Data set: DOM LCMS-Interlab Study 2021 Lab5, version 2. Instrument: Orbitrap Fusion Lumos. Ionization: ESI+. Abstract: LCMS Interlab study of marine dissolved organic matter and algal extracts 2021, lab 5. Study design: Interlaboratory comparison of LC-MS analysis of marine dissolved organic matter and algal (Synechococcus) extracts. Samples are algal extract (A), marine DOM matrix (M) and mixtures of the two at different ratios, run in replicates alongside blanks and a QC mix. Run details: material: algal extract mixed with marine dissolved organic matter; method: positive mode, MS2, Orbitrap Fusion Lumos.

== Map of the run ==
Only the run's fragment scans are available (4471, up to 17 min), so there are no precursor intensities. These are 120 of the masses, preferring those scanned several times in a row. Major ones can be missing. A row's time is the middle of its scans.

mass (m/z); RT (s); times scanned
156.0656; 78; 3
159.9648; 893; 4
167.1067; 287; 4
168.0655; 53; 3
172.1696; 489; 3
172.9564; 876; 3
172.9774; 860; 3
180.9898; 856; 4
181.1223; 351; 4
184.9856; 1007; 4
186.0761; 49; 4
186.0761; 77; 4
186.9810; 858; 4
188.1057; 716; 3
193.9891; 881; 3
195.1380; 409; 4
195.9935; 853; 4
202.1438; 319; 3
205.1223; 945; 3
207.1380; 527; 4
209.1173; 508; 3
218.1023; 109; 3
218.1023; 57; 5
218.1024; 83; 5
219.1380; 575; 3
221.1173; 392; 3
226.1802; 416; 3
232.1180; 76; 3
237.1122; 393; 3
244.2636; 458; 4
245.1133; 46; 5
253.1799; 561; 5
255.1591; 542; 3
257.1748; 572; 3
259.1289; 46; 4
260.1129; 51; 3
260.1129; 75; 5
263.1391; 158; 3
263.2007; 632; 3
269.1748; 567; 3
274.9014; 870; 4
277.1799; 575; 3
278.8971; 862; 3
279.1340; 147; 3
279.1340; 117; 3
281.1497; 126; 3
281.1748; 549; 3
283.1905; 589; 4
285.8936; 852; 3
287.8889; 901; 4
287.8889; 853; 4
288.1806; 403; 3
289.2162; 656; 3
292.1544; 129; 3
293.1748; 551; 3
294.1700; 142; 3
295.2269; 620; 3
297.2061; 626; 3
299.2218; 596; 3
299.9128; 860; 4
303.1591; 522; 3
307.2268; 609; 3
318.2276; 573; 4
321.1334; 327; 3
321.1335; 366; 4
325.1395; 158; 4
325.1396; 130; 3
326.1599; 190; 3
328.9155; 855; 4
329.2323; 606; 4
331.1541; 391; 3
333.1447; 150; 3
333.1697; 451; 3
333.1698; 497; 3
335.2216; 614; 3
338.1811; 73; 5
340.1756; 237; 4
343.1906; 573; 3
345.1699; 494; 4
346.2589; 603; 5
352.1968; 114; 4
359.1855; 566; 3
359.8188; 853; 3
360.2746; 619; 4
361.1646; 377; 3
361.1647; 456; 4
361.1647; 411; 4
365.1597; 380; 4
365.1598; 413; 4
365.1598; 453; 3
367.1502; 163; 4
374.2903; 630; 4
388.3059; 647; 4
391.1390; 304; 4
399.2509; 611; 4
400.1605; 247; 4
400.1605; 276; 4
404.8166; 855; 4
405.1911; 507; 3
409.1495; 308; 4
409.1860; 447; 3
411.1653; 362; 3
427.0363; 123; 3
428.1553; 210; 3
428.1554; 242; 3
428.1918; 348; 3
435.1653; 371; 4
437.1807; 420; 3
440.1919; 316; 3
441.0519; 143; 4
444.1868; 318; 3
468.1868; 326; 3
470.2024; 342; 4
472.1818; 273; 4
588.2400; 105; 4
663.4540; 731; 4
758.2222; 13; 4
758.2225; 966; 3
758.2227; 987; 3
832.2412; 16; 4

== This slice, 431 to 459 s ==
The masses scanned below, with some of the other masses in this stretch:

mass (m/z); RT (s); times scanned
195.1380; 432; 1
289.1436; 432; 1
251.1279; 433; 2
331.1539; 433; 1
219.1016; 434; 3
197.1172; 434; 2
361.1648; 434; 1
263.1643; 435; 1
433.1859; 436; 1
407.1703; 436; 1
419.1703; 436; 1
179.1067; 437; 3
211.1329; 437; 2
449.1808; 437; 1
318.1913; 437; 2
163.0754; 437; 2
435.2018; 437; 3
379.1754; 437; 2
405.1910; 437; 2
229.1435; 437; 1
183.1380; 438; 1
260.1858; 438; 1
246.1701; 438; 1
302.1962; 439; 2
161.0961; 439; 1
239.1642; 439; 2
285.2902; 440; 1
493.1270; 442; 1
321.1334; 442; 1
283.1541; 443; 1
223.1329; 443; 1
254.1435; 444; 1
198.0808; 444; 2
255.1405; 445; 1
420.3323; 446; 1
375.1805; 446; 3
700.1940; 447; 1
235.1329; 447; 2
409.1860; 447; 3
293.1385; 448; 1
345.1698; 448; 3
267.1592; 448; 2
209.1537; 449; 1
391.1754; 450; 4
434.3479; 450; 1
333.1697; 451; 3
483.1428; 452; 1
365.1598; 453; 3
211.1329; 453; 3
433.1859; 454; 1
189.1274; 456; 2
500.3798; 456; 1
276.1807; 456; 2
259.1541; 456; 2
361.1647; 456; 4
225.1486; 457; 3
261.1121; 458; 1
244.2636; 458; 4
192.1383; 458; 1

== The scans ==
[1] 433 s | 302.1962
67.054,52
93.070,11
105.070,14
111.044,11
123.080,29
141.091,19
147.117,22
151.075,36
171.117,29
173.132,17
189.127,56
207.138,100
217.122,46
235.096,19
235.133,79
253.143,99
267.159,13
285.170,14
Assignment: Composition C15H28NO5+; not identified further. (p = 1.00).
Peaks: 285.170: C15H25O5+ (NH3 lost); 267.159: C15H23O4+ (H2O + NH3 lost); 253.143: C14H21O4+; 235.133: C14H19O3+; 217.122: C14H17O2+; 207.138: C13H19O2+; 189.127: C13H17O+; 173.132: C13H17+; 171.117: C13H15+; 151.075: C9H11O2+; 147.117: C11H15+; 141.091: C8H13O2+ (C7H15NO3 lost); 123.080: C8H11O+ (C7H17NO4 lost); 111.044: C6H7O2+ (C9H21NO3 lost); 105.070: C8H9+; 93.070: C7H9+; 67.054: C5H7+

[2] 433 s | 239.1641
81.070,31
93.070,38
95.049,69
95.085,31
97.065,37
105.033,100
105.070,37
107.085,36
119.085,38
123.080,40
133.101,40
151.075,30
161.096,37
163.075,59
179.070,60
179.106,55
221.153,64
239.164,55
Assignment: Composition C14H23O3+; not identified further. (p = 1.00).
Peaks: 239.164: precursor; 221.153: C14H21O2+ (H2O lost); 179.106: C11H15O2+ (C3H8O lost); 161.096: C11H13O+; 151.075: C9H11O2+ (C5H12O lost); 133.101: C10H13+ (C4H10O3 lost); 123.080: C8H11O+ (C6H12O2 lost); 119.085: C9H11+ (C5H12O3 lost); 107.085: C8H11+ (C6H12O3 lost); 105.070: C8H9+ (C6H14O3 lost); 105.033: C7H5O+; 97.065: C6H9O+ (C8H14O2 lost); 95.085: C7H11+ (C7H12O3 lost); 95.049: C6H7O+ (C8H16O2 lost); 93.070: C7H9+ (C7H14O3 lost); 81.070: C6H9+ (C8H14O3 lost)

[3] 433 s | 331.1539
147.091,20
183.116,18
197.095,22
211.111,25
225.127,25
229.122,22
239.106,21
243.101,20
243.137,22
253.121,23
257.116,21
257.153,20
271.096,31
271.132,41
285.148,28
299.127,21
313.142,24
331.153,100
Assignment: Composition C19H23O5+; not identified further. Possibly formed in the source. (p = 1.00).
Peaks: 331.153: precursor; 313.142: C19H21O4+ (H2O lost); 299.127: C18H19O4+ (CH4O lost); 285.148: C18H21O3+ (CH2O2 lost); 271.132: C17H19O3+ (C2H4O2 lost); 271.096: C16H15O4+ (C3H8O lost); 257.153: C17H21O2+ (C2H2O3 lost); 257.116: C16H17O3+ (C3H6O2 lost); 253.121: C17H17O2+ (C2H6O3 lost); 243.137: C16H19O2+ (C3H4O3 lost); 243.101: C15H15O3+ (C4H8O2 lost); 239.106: C16H15O2+ (C3H8O3 lost); 229.122: C15H17O2+ (C4H6O3 lost); 225.127: C16H17O+ (C3H6O4 lost); 211.111: C15H15O+ (C4H8O4 lost); 197.095: C14H13O+ (C5H10O4 lost); 183.116: C14H15+ (C5H8O5 lost)

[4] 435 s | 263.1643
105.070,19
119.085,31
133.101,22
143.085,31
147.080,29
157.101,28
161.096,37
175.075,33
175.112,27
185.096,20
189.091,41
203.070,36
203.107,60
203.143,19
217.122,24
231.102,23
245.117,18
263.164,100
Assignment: Composition C16H23O3+; not identified further. (p = 1.00).
Peaks: 263.164: precursor; 217.122: C14H17O2+ (C2H6O lost); 203.143: C14H19O+ (C2H4O2 lost); 203.107: C13H15O2+ (C3H8O lost); 189.091: C12H13O2+ (C4H10O lost); 185.096: C13H13O+; 175.112: C12H15O+ (C4H8O2 lost); 175.075: C11H11O2+ (C5H12O lost); 161.096: C11H13O+ (C5H10O2 lost); 157.101: C12H13+ (C4H10O3 lost); 147.080: C10H11O+ (C6H12O2 lost); 143.085: C11H11+ (C5H12O3 lost); 133.101: C10H13+ (C6H10O3 lost); 119.085: C9H11+ (C7H12O3 lost); 105.070: C8H9+ (C8H14O3 lost)

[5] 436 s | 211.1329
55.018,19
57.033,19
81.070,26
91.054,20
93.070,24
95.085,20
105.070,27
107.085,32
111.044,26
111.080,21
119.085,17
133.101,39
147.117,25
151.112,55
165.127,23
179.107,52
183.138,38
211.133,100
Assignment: Composition C12H19O3+; not identified further. (p = 1.00).
Peaks: 211.133: precursor; 183.138: C11H19O2+ (CO lost); 179.107: C11H15O2+ (CH4O lost); 165.127: C11H17O+ (CH2O2 lost); 151.112: C10H15O+ (C2H4O2 lost); 147.117: C11H15+ (CH2O2 + H2O lost); 133.101: C10H13+ (C2H6O3 lost); 119.085: C9H11+ (C3H8O3 lost); 111.080: C7H11O+ (C5H8O2 lost); 111.044: C6H7O2+ (C6H12O lost); 107.085: C8H11+ (C4H8O3 lost); 105.070: C8H9+ (C4H10O3 lost); 95.085: C7H11+ (C5H8O3 lost); 93.070: C7H9+ (C5H10O3 lost); 91.054: C7H7+ (C5H12O3 lost); 81.070: C6H9+ (C6H10O3 lost); 57.033: C3H5O+ (C9H14O2 lost); 55.018: C3H3O+ (C9H16O2 lost)

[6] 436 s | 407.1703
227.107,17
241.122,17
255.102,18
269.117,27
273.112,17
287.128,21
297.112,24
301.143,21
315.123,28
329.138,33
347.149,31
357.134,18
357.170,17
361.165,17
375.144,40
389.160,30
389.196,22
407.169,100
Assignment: Ion C21H27O8+, likely [M+H]+ of C21H26O8; structure open. (p = 0.83).
Peaks: 407.169: precursor; 389.160: C21H25O7+ (H2O lost); 375.144: C20H23O7+ (CH4O lost); 361.165: C20H25O6+ (CH2O2 lost); 357.134: C20H21O6+; 347.149: C19H23O6+ (C2H4O2 lost); 329.138: C19H21O5+ (C2H6O3 lost); 315.123: C18H19O5+ (C3H8O3 lost); 301.143: C18H21O4+ (C3H6O4 lost); 297.112: C18H17O4+; 287.128: C17H19O4+ (C4H8O4 lost); 273.112: C16H17O4+ (C5H10O4 lost); 269.117: C17H17O3+ (C4H10O5 lost); 255.102: C16H15O3+ (C5H12O5 lost); 241.122: C16H17O2+ (C5H10O6 lost); 227.107: C15H15O2+ (C6H12O6 lost)

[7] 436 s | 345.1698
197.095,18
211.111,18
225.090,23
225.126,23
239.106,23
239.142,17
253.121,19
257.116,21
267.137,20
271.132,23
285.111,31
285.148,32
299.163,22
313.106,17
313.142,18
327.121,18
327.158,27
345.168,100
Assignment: Composition C20H25O5+; not identified further. (p = 1.00).
Peaks: 345.168: precursor; 327.158: C20H23O4+ (H2O lost); 313.142: C19H21O4+ (CH4O lost); 299.163: C19H23O3+ (CH2O2 lost); 285.148: C18H21O3+ (C2H4O2 lost); 285.111: C17H17O4+ (C3H8O lost); 271.132: C17H19O3+ (C3H6O2 lost); 267.137: C18H19O2+ (C2H6O3 lost); 257.116: C16H17O3+ (C4H8O2 lost); 253.121: C17H17O2+ (C3H8O3 lost); 239.142: C17H19O+ (C3H6O4 lost); 239.106: C16H15O2+ (C4H10O3 lost); 225.126: C16H17O+ (C4H8O4 lost); 225.090: C15H13O2+ (C5H12O3 lost); 211.111: C15H15O+ (C5H10O4 lost); 197.095: C14H13O+ (C6H12O4 lost)

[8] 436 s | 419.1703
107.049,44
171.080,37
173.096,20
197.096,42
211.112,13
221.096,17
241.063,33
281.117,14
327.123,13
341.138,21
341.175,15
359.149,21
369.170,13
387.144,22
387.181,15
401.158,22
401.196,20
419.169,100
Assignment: Composition C22H27O8+; not identified further. (p = 1.00).
Peaks: 419.169: precursor; 401.158: C22H25O7+ (H2O lost); 359.149: C20H23O6+ (C2H4O2 lost); 341.175: C21H25O4+ (CH2O4 lost); 341.138: C20H21O5+ (C2H6O3 lost); 327.123: C19H19O5+ (C3H8O3 lost); 281.117: C18H17O3+ (C4H10O5 lost); 221.096: C16H13O+ (C6H14O7 lost); 211.112: C15H15O+; 197.096: C14H13O+; 173.096: C12H13O+; 171.080: C12H11O+; 107.049: C7H7O+

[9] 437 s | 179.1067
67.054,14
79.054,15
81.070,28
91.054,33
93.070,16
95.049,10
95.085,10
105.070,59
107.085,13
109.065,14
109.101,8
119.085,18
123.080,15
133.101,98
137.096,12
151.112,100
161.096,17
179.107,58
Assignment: Composition C11H15O2+; not identified further. (p = 1.00).
Peaks: 179.107: precursor; 161.096: C11H13O+ (H2O lost); 151.112: C10H15O+ (CO lost); 137.096: C9H13O+ (C2H2O lost); 133.101: C10H13+ (CH2O2 lost); 123.080: C8H11O+ (C3H4O lost); 119.085: C9H11+ (C2H4O2 lost); 109.101: C8H13+ (C3H2O2 lost); 109.065: C7H9O+ (C4H6O lost); 107.085: C8H11+ (C3H4O2 lost); 105.070: C8H9+ (C3H6O2 lost); 95.085: C7H11+ (C4H4O2 lost); 95.049: C6H7O+ (C5H8O lost); 93.070: C7H9+ (C4H6O2 lost); 91.054: C7H7+ (C4H8O2 lost); 81.070: C6H9+ (C5H6O2 lost); 79.054: C6H7+ (C5H8O2 lost); 67.054: C5H7+ (C6H8O2 lost)

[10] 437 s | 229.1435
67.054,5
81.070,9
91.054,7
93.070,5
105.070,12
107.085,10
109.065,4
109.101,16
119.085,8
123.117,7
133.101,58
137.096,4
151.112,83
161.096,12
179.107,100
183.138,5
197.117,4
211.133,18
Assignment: Composition C12H21O4+; not identified further. (p = 1.00).
Peaks: 211.133: C12H19O3+ (H2O lost); 183.138: C11H19O2+ (CH2O2 lost); 179.107: C11H15O2+; 161.096: C11H13O+; 151.112: C10H15O+ (C2H6O3 lost); 137.096: C9H13O+ (C3H8O3 lost); 133.101: C10H13+; 123.117: C9H15+ (C3H6O4 lost); 119.085: C9H11+; 109.101: C8H13+ (C4H8O4 lost); 109.065: C7H9O+ (C5H12O3 lost); 107.085: C8H11+ (C4H10O4 lost); 105.070: C8H9+; 93.070: C7H9+ (C5H12O4 lost); 91.054: C7H7+; 81.070: C6H9+ (C6H12O4 lost); 67.054: C5H7+ (C7H14O4 lost)

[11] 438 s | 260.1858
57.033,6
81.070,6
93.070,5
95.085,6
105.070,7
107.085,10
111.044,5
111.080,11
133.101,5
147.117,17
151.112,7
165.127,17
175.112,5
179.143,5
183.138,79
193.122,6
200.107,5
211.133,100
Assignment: Composition C13H26NO4+; not identified further. (p = 1.00).
Peaks: 211.133: C12H19O3+; 193.122: C12H17O2+; 183.138: C11H19O2+ (C2H7NO2 lost); 179.143: C12H19O+; 175.112: C12H15O+; 165.127: C11H17O+; 151.112: C10H15O+; 147.117: C11H15+; 133.101: C10H13+; 111.080: C7H11O+ (C6H15NO3 lost); 111.044: C6H7O2+; 107.085: C8H11+; 105.070: C8H9+; 95.085: C7H11+ (C6H15NO4 lost); 93.070: C7H9+; 81.070: C6H9+ (C7H17NO4 lost); 57.033: C3H5O+

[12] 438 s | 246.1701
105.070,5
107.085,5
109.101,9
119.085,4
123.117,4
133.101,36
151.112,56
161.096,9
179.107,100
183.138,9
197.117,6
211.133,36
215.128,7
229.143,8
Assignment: Composition C12H24NO4+; not identified further. (p = 1.00).
Peaks: 229.143: C12H21O4+ (NH3 lost); 215.128: C11H19O4+ (CH5N lost); 211.133: C12H19O3+ (H2O + NH3 lost); 197.117: C11H17O3+; 183.138: C11H19O2+ (CH5NO2 lost); 179.107: C11H15O2+; 161.096: C11H13O+; 151.112: C10H15O+; 133.101: C10H13+; 109.101: C8H13+ (C4H11NO4 lost); 107.085: C8H11+; 105.070: C8H9+

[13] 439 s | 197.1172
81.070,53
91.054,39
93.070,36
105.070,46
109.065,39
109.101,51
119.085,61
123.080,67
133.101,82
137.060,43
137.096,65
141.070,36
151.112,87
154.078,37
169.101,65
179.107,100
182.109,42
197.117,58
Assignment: Composition C11H17O3+; not identified further. (p = 0.99).
Peaks: 197.117: precursor; 179.107: C11H15O2+ (H2O lost); 151.112: C10H15O+ (CH2O2 lost); 137.096: C9H13O+ (C2H4O2 lost); 137.060: C8H9O2+ (C3H8O lost); 133.101: C10H13+ (CH2O2 + H2O lost); 123.080: C8H11O+ (C3H6O2 lost); 119.085: C9H11+ (C2H6O3 lost); 109.101: C8H13+ (C3H4O3 lost); 109.065: C7H9O+ (C4H8O2 lost); 105.070: C8H9+ (C3H8O3 lost); 93.070: C7H9+ (C4H8O3 lost); 91.054: C7H7+ (C4H10O3 lost); 81.070: C6H9+ (C5H8O3 lost)

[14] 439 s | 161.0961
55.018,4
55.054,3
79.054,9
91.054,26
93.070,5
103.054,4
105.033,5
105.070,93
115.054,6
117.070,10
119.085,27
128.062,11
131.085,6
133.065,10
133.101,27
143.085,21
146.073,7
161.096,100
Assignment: Composition C11H13O+; not identified further. (p = 1.00).
Peaks: 161.096: precursor; 143.085: C11H11+ (H2O lost); 133.101: C10H13+ (CO lost); 133.065: C9H9O+ (C2H4 lost); 131.085: C10H11+ (CH2O lost); 128.062: C10H8+•; 119.085: C9H11+ (C2H2O lost); 117.070: C9H9+ (C2H4O lost); 115.054: C9H7+ (C2H6O lost); 105.070: C8H9+ (C3H4O lost); 105.033: C7H5O+ (C4H8 lost); 103.054: C8H7+ (C3H6O lost); 93.070: C7H9+ (C4H4O lost); 91.054: C7H7+ (C4H6O lost); 79.054: C6H7+ (C5H6O lost); 55.018: C3H3O+ (C8H10 lost)

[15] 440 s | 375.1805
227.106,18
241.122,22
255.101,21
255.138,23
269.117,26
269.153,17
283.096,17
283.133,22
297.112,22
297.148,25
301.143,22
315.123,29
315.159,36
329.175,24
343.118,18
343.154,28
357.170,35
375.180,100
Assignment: Composition C21H27O6+; not identified further. (p = 1.00).
Peaks: 375.180: precursor; 357.170: C21H25O5+ (H2O lost); 343.154: C20H23O5+ (CH4O lost); 329.175: C20H25O4+ (CH2O2 lost); 315.159: C19H23O4+ (C2H4O2 lost); 315.123: C18H19O5+ (C3H8O lost); 301.143: C18H21O4+ (C3H6O2 lost); 297.148: C19H21O3+ (C2H6O3 lost); 297.112: C18H17O4+; 283.133: C18H19O3+ (C3H8O3 lost); 269.153: C18H21O2+ (C3H6O4 lost); 269.117: C17H17O3+ (C4H10O3 lost); 255.138: C17H19O2+ (C4H8O4 lost); 255.101: C16H15O3+ (C5H12O3 lost); 241.122: C16H17O2+ (C5H10O4 lost); 227.106: C15H15O2+ (C6H12O4 lost)

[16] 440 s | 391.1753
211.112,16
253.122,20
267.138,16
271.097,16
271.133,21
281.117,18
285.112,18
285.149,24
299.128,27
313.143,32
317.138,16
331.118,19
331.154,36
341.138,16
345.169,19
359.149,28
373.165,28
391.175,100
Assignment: Composition C21H27O7+; not identified further. (p = 1.00).
Peaks: 391.175: precursor; 373.165: C21H25O6+ (H2O lost); 359.149: C20H23O6+ (CH4O lost); 345.169: C20H25O5+ (CH2O2 lost); 341.138: C20H21O5+; 331.154: C19H23O5+ (C2H4O2 lost); 331.118: C18H19O6+ (C3H8O lost); 317.138: C18H21O5+ (C3H6O2 lost); 313.143: C19H21O4+ (C2H6O3 lost); 299.128: C18H19O4+ (C3H8O3 lost); 285.149: C18H21O3+ (C3H6O4 lost); 285.112: C17H17O4+ (C4H10O3 lost); 281.117: C18H17O3+; 271.133: C17H19O3+ (C4H8O4 lost); 271.097: C16H15O4+ (C5H12O3 lost); 267.138: C18H19O2+ (C3H8O5 lost); 253.122: C17H17O2+ (C4H10O5 lost); 211.112: C15H15O+ (C6H12O6 lost)

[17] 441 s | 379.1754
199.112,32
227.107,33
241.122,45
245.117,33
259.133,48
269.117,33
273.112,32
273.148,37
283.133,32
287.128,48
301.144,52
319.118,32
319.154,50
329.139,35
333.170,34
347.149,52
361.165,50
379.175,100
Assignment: Ion C20H27O7+, likely [M+H]+ of C20H26O7; structure open. (p = 0.94).
Peaks: 379.175: precursor; 361.165: C20H25O6+ (H2O lost); 347.149: C19H23O6+ (CH4O lost); 333.170: C19H25O5+ (CH2O2 lost); 329.139: C19H21O5+; 319.154: C18H23O5+ (C2H4O2 lost); 319.118: C17H19O6+ (C3H8O lost); 301.144: C18H21O4+ (C2H6O3 lost); 287.128: C17H19O4+ (C3H8O3 lost); 283.133: C18H19O3+; 273.148: C17H21O3+ (C3H6O4 lost); 273.112: C16H17O4+ (C4H10O3 lost); 269.117: C17H17O3+; 259.133: C16H19O3+ (C4H8O4 lost); 245.117: C15H17O3+ (C5H10O4 lost); 241.122: C16H17O2+ (C4H10O5 lost); 227.107: C15H15O2+ (C5H12O5 lost); 199.112: C14H15O+ (C6H12O6 lost)

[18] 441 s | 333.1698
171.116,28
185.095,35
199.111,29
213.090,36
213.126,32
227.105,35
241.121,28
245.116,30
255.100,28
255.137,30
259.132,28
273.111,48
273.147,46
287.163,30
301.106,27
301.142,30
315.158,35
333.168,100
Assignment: Composition C19H25O5+; not identified further. (p = 1.00).
Peaks: 333.168: precursor; 315.158: C19H23O4+ (H2O lost); 301.142: C18H21O4+ (CH4O lost); 287.163: C18H23O3+ (CH2O2 lost); 273.147: C17H21O3+ (C2H4O2 lost); 273.111: C16H17O4+ (C3H8O lost); 259.132: C16H19O3+ (C3H6O2 lost); 255.137: C17H19O2+ (C2H6O3 lost); 255.100: C16H15O3+; 245.116: C15H17O3+ (C4H8O2 lost); 241.121: C16H17O2+ (C3H8O3 lost); 227.105: C15H15O2+ (C4H10O3 lost); 213.126: C15H17O+ (C4H8O4 lost); 213.090: C14H13O2+ (C5H12O3 lost); 199.111: C14H15O+ (C5H10O4 lost); 185.095: C13H13O+ (C6H12O4 lost); 171.116: C13H15+ (C6H10O5 lost)

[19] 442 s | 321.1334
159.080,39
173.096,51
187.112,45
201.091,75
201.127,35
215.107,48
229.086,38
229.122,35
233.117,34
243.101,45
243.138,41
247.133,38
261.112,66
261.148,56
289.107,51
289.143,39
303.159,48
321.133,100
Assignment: Ion C17H21O6+, likely [M+H]+ of C17H20O6; structure open. (p = 0.82).
Peaks: 321.133: precursor; 289.107: C16H17O5+ (CH4O lost); 261.112: C15H17O4+ (C2H4O2 lost); 247.133: C15H19O3+ (C2H2O3 lost); 243.138: C16H19O2+ (CH2O4 lost); 243.101: C15H15O3+ (C2H6O3 lost); 233.117: C14H17O3+ (C3H4O3 lost); 229.122: C15H17O2+ (C2H4O4 lost); 229.086: C14H13O3+ (C3H8O3 lost); 215.107: C14H15O2+ (C3H6O4 lost); 201.127: C14H17O+ (C3H4O5 lost); 201.091: C13H13O2+ (C4H8O4 lost); 187.112: C13H15O+ (C4H6O5 lost); 173.096: C12H13O+ (C5H8O5 lost); 159.080: C11H11O+ (C6H10O5 lost)

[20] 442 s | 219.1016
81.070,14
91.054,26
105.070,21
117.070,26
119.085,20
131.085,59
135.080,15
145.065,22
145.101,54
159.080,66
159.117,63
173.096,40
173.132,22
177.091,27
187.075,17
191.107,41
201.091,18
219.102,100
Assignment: Composition C13H15O3+; not identified further. (p = 1.00).
Peaks: 219.102: precursor; 201.091: C13H13O2+ (H2O lost); 191.107: C12H15O2+ (CO lost); 187.075: C12H11O2+ (CH4O lost); 177.091: C11H13O2+ (C2H2O lost); 173.096: C12H13O+ (CH2O2 lost); 159.080: C11H11O+ (C2H4O2 lost); 145.101: C11H13+ (C2H2O3 lost); 145.065: C10H9O+ (C3H6O2 lost); 135.080: C9H11O+ (C4H4O2 lost); 131.085: C10H11+ (C3H4O3 lost); 119.085: C9H11+ (C4H4O3 lost); 117.070: C9H9+ (C4H6O3 lost); 105.070: C8H9+ (C5H6O3 lost); 91.054: C7H7+ (C6H8O3 lost); 81.070: C6H9+ (C7H6O3 lost)

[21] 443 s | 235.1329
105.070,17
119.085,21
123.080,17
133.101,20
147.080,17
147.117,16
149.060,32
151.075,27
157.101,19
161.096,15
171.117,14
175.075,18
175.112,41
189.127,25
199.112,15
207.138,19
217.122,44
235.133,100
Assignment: Composition C14H19O3+; not identified further. (p = 1.00).
Peaks: 235.133: precursor; 217.122: C14H17O2+ (H2O lost); 207.138: C13H19O2+ (CO lost); 199.112: C14H15O+ (2 H2O lost); 189.127: C13H17O+ (CH2O2 lost); 175.112: C12H15O+ (C2H4O2 lost); 175.075: C11H11O2+ (C3H8O lost); 171.117: C13H15+ (CH2O2 + H2O lost); 161.096: C11H13O+ (C3H6O2 lost); 157.101: C12H13+ (C2H6O3 lost); 151.075: C9H11O2+ (C5H8O lost); 149.060: C9H9O2+ (C5H10O lost); 147.117: C11H15+ (C3H4O3 lost); 147.080: C10H11O+ (C4H8O2 lost); 133.101: C10H13+ (C4H6O3 lost); 123.080: C8H11O+ (C6H8O2 lost); 119.085: C9H11+ (C5H8O3 lost); 105.070: C8H9+ (C6H10O3 lost)

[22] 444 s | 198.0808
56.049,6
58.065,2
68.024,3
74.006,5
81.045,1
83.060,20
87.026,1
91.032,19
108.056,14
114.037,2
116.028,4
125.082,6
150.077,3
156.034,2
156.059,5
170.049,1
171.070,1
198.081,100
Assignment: Composition C7H12N5S+; not identified further. (p = 1.00). Likely class: Triazines.
Peaks: 198.081: precursor; 170.049: C5H8N5S+ (C2H4 lost); 156.059: C6H10N3S+ (CH2N2 lost); 150.077: C6H8N5+ (CH4S lost); 125.082: C5H9N4+ (C2H3NS lost); 116.028: C3H6N3S+ (C4H6N2 lost); 114.037: C5H8NS+ (C2H4N4 lost); 108.056: C5H6N3+ (C2H6N2S lost); 91.032: C2H7N2S+ (C5H5N3 lost); 87.026: C4H7S+ (C3H5N5 lost); 83.060: C4H7N2+ (C3H5N3S lost); 81.045: C4H5N2+ (C3H7N3S lost); 74.006: C2H4NS+ (C5H8N4 lost); 58.065: C3H8N+ (C4H4N4S lost); 56.049: C3H6N+ (C4H6N4S lost)

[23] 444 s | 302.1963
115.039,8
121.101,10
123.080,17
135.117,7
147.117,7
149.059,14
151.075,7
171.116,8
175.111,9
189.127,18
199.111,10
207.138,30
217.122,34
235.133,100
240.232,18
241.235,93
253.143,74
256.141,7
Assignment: Ion C15H28NO5+, likely [M+NH4]+ of C15H24O5; structure open. (p = 0.95).
Peaks: 253.143: C14H21O4+; 235.133: C14H19O3+; 217.122: C14H17O2+; 207.138: C13H19O2+; 199.111: C14H15O+; 189.127: C13H17O+; 175.111: C12H15O+; 171.116: C13H15+; 151.075: C9H11O2+; 149.059: C9H9O2+; 147.117: C11H15+; 135.117: C10H15+ (C5H13NO5 lost); 123.080: C8H11O+ (C7H17NO4 lost); 121.101: C9H13+ (C6H15NO5 lost); 115.039: C5H7O3+ (C10H21NO2 lost)

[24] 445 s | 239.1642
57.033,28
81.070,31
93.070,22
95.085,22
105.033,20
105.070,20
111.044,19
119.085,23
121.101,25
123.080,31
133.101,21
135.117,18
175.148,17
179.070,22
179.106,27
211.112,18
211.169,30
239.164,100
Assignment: Composition C14H23O3+; not identified further. (p = 1.00).
Peaks: 239.164: precursor; 211.169: C13H23O2+ (CO lost); 179.106: C11H15O2+ (C3H8O lost); 175.148: C13H19+ (CH2O2 + H2O lost); 135.117: C10H15+ (C4H8O3 lost); 133.101: C10H13+ (C4H10O3 lost); 123.080: C8H11O+ (C6H12O2 lost); 121.101: C9H13+ (C5H10O3 lost); 119.085: C9H11+ (C5H12O3 lost); 111.044: C6H7O2+ (C8H16O lost); 105.070: C8H9+ (C6H14O3 lost); 105.033: C7H5O+; 95.085: C7H11+ (C7H12O3 lost); 93.070: C7H9+ (C7H14O3 lost); 81.070: C6H9+ (C8H14O3 lost); 57.033: C3H5O+ (C11H18O2 lost)

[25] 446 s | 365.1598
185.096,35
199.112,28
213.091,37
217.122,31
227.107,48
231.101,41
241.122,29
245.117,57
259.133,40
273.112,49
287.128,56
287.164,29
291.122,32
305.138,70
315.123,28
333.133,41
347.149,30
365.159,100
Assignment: Ion C19H25O7+, likely [M+H]+ of C19H24O7; structure open. (p = 0.86).
Peaks: 365.159: precursor; 347.149: C19H23O6+ (H2O lost); 333.133: C18H21O6+ (CH4O lost); 315.123: C18H19O5+; 305.138: C17H21O5+ (C2H4O2 lost); 291.122: C16H19O5+ (C3H6O2 lost); 287.164: C18H23O3+ (CH2O4 lost); 287.128: C17H19O4+ (C2H6O3 lost); 273.112: C16H17O4+ (C3H8O3 lost); 259.133: C16H19O3+ (C3H6O4 lost); 245.117: C15H17O3+ (C4H8O4 lost); 241.122: C16H17O2+ (C3H8O5 lost); 231.101: C14H15O3+ (C5H10O4 lost); 227.107: C15H15O2+ (C4H10O5 lost); 217.122: C14H17O2+ (C5H8O5 lost); 213.091: C14H13O2+ (C5H12O5 lost); 199.112: C14H15O+ (C5H10O6 lost); 185.096: C13H13O+ (C6H12O6 lost)

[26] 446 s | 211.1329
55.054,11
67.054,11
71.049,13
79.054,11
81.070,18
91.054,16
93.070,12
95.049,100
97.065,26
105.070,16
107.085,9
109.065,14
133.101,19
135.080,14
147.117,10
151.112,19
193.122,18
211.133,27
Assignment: Composition C12H19O3+; not identified further. (p = 1.00).
Peaks: 211.133: precursor; 193.122: C12H17O2+ (H2O lost); 151.112: C10H15O+ (C2H4O2 lost); 147.117: C11H15+ (CH2O2 + H2O lost); 135.080: C9H11O+ (C3H8O2 lost); 133.101: C10H13+ (C2H6O3 lost); 109.065: C7H9O+ (C5H10O2 lost); 107.085: C8H11+ (C4H8O3 lost); 105.070: C8H9+ (C4H10O3 lost); 97.065: C6H9O+ (C6H10O2 lost); 95.049: C6H7O+ (C6H12O2 lost); 93.070: C7H9+ (C5H10O3 lost); 91.054: C7H7+ (C5H12O3 lost); 81.070: C6H9+ (C6H10O3 lost); 79.054: C6H7+ (C6H12O3 lost); 71.049: C4H7O+ (C8H12O2 lost); 67.054: C5H7+ (C7H12O3 lost); 55.054: C4H7+ (C8H12O3 lost)

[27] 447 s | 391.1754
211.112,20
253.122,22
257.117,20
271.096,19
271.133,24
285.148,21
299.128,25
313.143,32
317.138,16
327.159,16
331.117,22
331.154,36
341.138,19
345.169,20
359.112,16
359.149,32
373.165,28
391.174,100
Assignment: Composition C21H27O7+; not identified further. (p = 1.00).
Peaks: 391.174: precursor; 373.165: C21H25O6+ (H2O lost); 359.149: C20H23O6+ (CH4O lost); 345.169: C20H25O5+ (CH2O2 lost); 341.138: C20H21O5+; 331.154: C19H23O5+ (C2H4O2 lost); 331.117: C18H19O6+ (C3H8O lost); 327.159: C20H23O4+ (CH2O2 + H2O lost); 317.138: C18H21O5+ (C3H6O2 lost); 313.143: C19H21O4+ (C2H6O3 lost); 299.128: C18H19O4+ (C3H8O3 lost); 285.148: C18H21O3+ (C3H6O4 lost); 271.133: C17H19O3+ (C4H8O4 lost); 271.096: C16H15O4+ (C5H12O3 lost); 257.117: C16H17O3+ (C5H10O4 lost); 253.122: C17H17O2+ (C4H10O5 lost); 211.112: C15H15O+ (C6H12O6 lost)

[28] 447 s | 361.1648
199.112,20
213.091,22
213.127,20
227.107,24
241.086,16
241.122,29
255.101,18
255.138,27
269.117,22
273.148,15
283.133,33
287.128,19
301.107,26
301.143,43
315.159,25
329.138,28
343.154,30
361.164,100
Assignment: Composition C20H25O6+; not identified further. (p = 1.00).
Peaks: 361.164: precursor; 343.154: C20H23O5+ (H2O lost); 329.138: C19H21O5+ (CH4O lost); 315.159: C19H23O4+ (CH2O2 lost); 301.143: C18H21O4+ (C2H4O2 lost); 301.107: C17H17O5+ (C3H8O lost); 287.128: C17H19O4+ (C3H6O2 lost); 283.133: C18H19O3+ (C2H6O3 lost); 273.148: C17H21O3+ (C3H4O3 lost); 269.117: C17H17O3+ (C3H8O3 lost); 255.138: C17H19O2+ (C3H6O4 lost); 255.101: C16H15O3+ (C4H10O3 lost); 241.122: C16H17O2+ (C4H8O4 lost); 241.086: C15H13O3+ (C5H12O3 lost); 227.107: C15H15O2+ (C5H10O4 lost); 213.127: C15H17O+ (C5H8O5 lost); 213.091: C14H13O2+ (C6H12O4 lost); 199.112: C14H15O+ (C6H10O5 lost)

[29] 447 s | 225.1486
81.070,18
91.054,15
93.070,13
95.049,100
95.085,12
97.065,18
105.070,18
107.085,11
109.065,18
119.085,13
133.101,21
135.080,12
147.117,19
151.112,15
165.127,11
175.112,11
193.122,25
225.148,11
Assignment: Composition C13H21O3+; not identified further. (p = 1.00).
Peaks: 225.148: precursor; 193.122: C12H17O2+ (CH4O lost); 175.112: C12H15O+; 165.127: C11H17O+ (C2H4O2 lost); 151.112: C10H15O+ (C3H6O2 lost); 147.117: C11H15+ (C2H6O3 lost); 135.080: C9H11O+ (C4H10O2 lost); 133.101: C10H13+ (C3H8O3 lost); 119.085: C9H11+ (C4H10O3 lost); 109.065: C7H9O+ (C6H12O2 lost); 107.085: C8H11+ (C5H10O3 lost); 105.070: C8H9+ (C5H12O3 lost); 97.065: C6H9O+ (C7H12O2 lost); 95.085: C7H11+ (C6H10O3 lost); 95.049: C6H7O+ (C7H14O2 lost); 93.070: C7H9+ (C6H12O3 lost); 91.054: C7H7+ (C6H14O3 lost); 81.070: C6H9+ (C7H12O3 lost)

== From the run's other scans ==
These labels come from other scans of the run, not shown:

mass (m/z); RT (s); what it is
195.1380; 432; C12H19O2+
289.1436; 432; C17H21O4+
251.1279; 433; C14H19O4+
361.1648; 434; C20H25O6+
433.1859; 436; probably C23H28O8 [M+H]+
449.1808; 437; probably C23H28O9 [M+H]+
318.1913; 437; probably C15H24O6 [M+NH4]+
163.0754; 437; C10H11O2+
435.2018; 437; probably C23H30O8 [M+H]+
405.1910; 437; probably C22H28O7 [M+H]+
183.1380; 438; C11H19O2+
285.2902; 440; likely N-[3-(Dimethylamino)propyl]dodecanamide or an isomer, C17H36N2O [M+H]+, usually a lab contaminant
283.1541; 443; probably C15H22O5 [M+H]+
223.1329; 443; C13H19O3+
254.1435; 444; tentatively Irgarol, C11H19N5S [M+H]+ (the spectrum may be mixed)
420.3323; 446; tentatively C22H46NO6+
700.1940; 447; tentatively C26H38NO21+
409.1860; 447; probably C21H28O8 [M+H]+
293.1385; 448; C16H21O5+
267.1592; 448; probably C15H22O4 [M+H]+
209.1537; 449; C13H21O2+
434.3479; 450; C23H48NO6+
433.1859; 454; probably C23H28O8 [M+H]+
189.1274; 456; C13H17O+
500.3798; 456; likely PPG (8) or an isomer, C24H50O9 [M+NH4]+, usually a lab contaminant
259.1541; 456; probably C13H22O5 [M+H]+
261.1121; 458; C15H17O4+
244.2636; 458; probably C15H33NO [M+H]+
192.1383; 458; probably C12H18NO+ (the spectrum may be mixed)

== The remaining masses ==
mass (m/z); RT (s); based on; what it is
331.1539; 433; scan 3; C19H23O5+
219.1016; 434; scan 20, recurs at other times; C13H15O3+ (perhaps background, or a peak's tail)
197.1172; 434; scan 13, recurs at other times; C11H17O3+ (perhaps background, or a peak's tail)
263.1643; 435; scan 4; C16H23O3+
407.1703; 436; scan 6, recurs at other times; probably C21H26O8 [M+H]+ (perhaps background, or a peak's tail)
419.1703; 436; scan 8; C22H27O8+
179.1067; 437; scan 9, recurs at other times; C11H15O2+ (perhaps background, or a peak's tail)
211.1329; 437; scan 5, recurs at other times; C12H19O3+ (perhaps background, or a peak's tail)
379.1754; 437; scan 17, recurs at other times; probably C20H26O7 [M+H]+ (perhaps background, or a peak's tail)
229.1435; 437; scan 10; C12H21O4+
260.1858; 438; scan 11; C13H26NO4+
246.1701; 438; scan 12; C12H24NO4+
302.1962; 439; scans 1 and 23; probably C15H24O5 [M+NH4]+
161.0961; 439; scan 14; C11H13O+
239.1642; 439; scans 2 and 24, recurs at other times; C14H23O3+ (perhaps background, or a peak's tail)
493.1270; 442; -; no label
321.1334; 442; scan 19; probably C17H20O6 [M+H]+
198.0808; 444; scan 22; C7H12N5S+
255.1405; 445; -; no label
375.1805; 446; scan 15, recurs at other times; C21H27O6+ (perhaps background, or a peak's tail)
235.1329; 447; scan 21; C14H19O3+
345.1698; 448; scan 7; C20H25O5+
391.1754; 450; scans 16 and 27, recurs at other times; C21H27O7+ (perhaps background, or a peak's tail)
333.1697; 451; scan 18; C19H25O5+
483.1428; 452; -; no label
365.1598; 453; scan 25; probably C19H24O7 [M+H]+
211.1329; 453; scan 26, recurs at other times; C12H19O3+ (perhaps background, or a peak's tail)
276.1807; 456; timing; probably [M+NH4]+ of the molecule that gives 259.1541 (C13H22O5)
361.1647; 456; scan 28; C20H25O6+
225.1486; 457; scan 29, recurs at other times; C13H21O3+ (perhaps background, or a peak's tail)

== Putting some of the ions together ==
- At 456 s, 2 masses probably come from one molecule, C13H22O5: 259.1541 [M+H]+ and 276.1807 [M+NH4]+.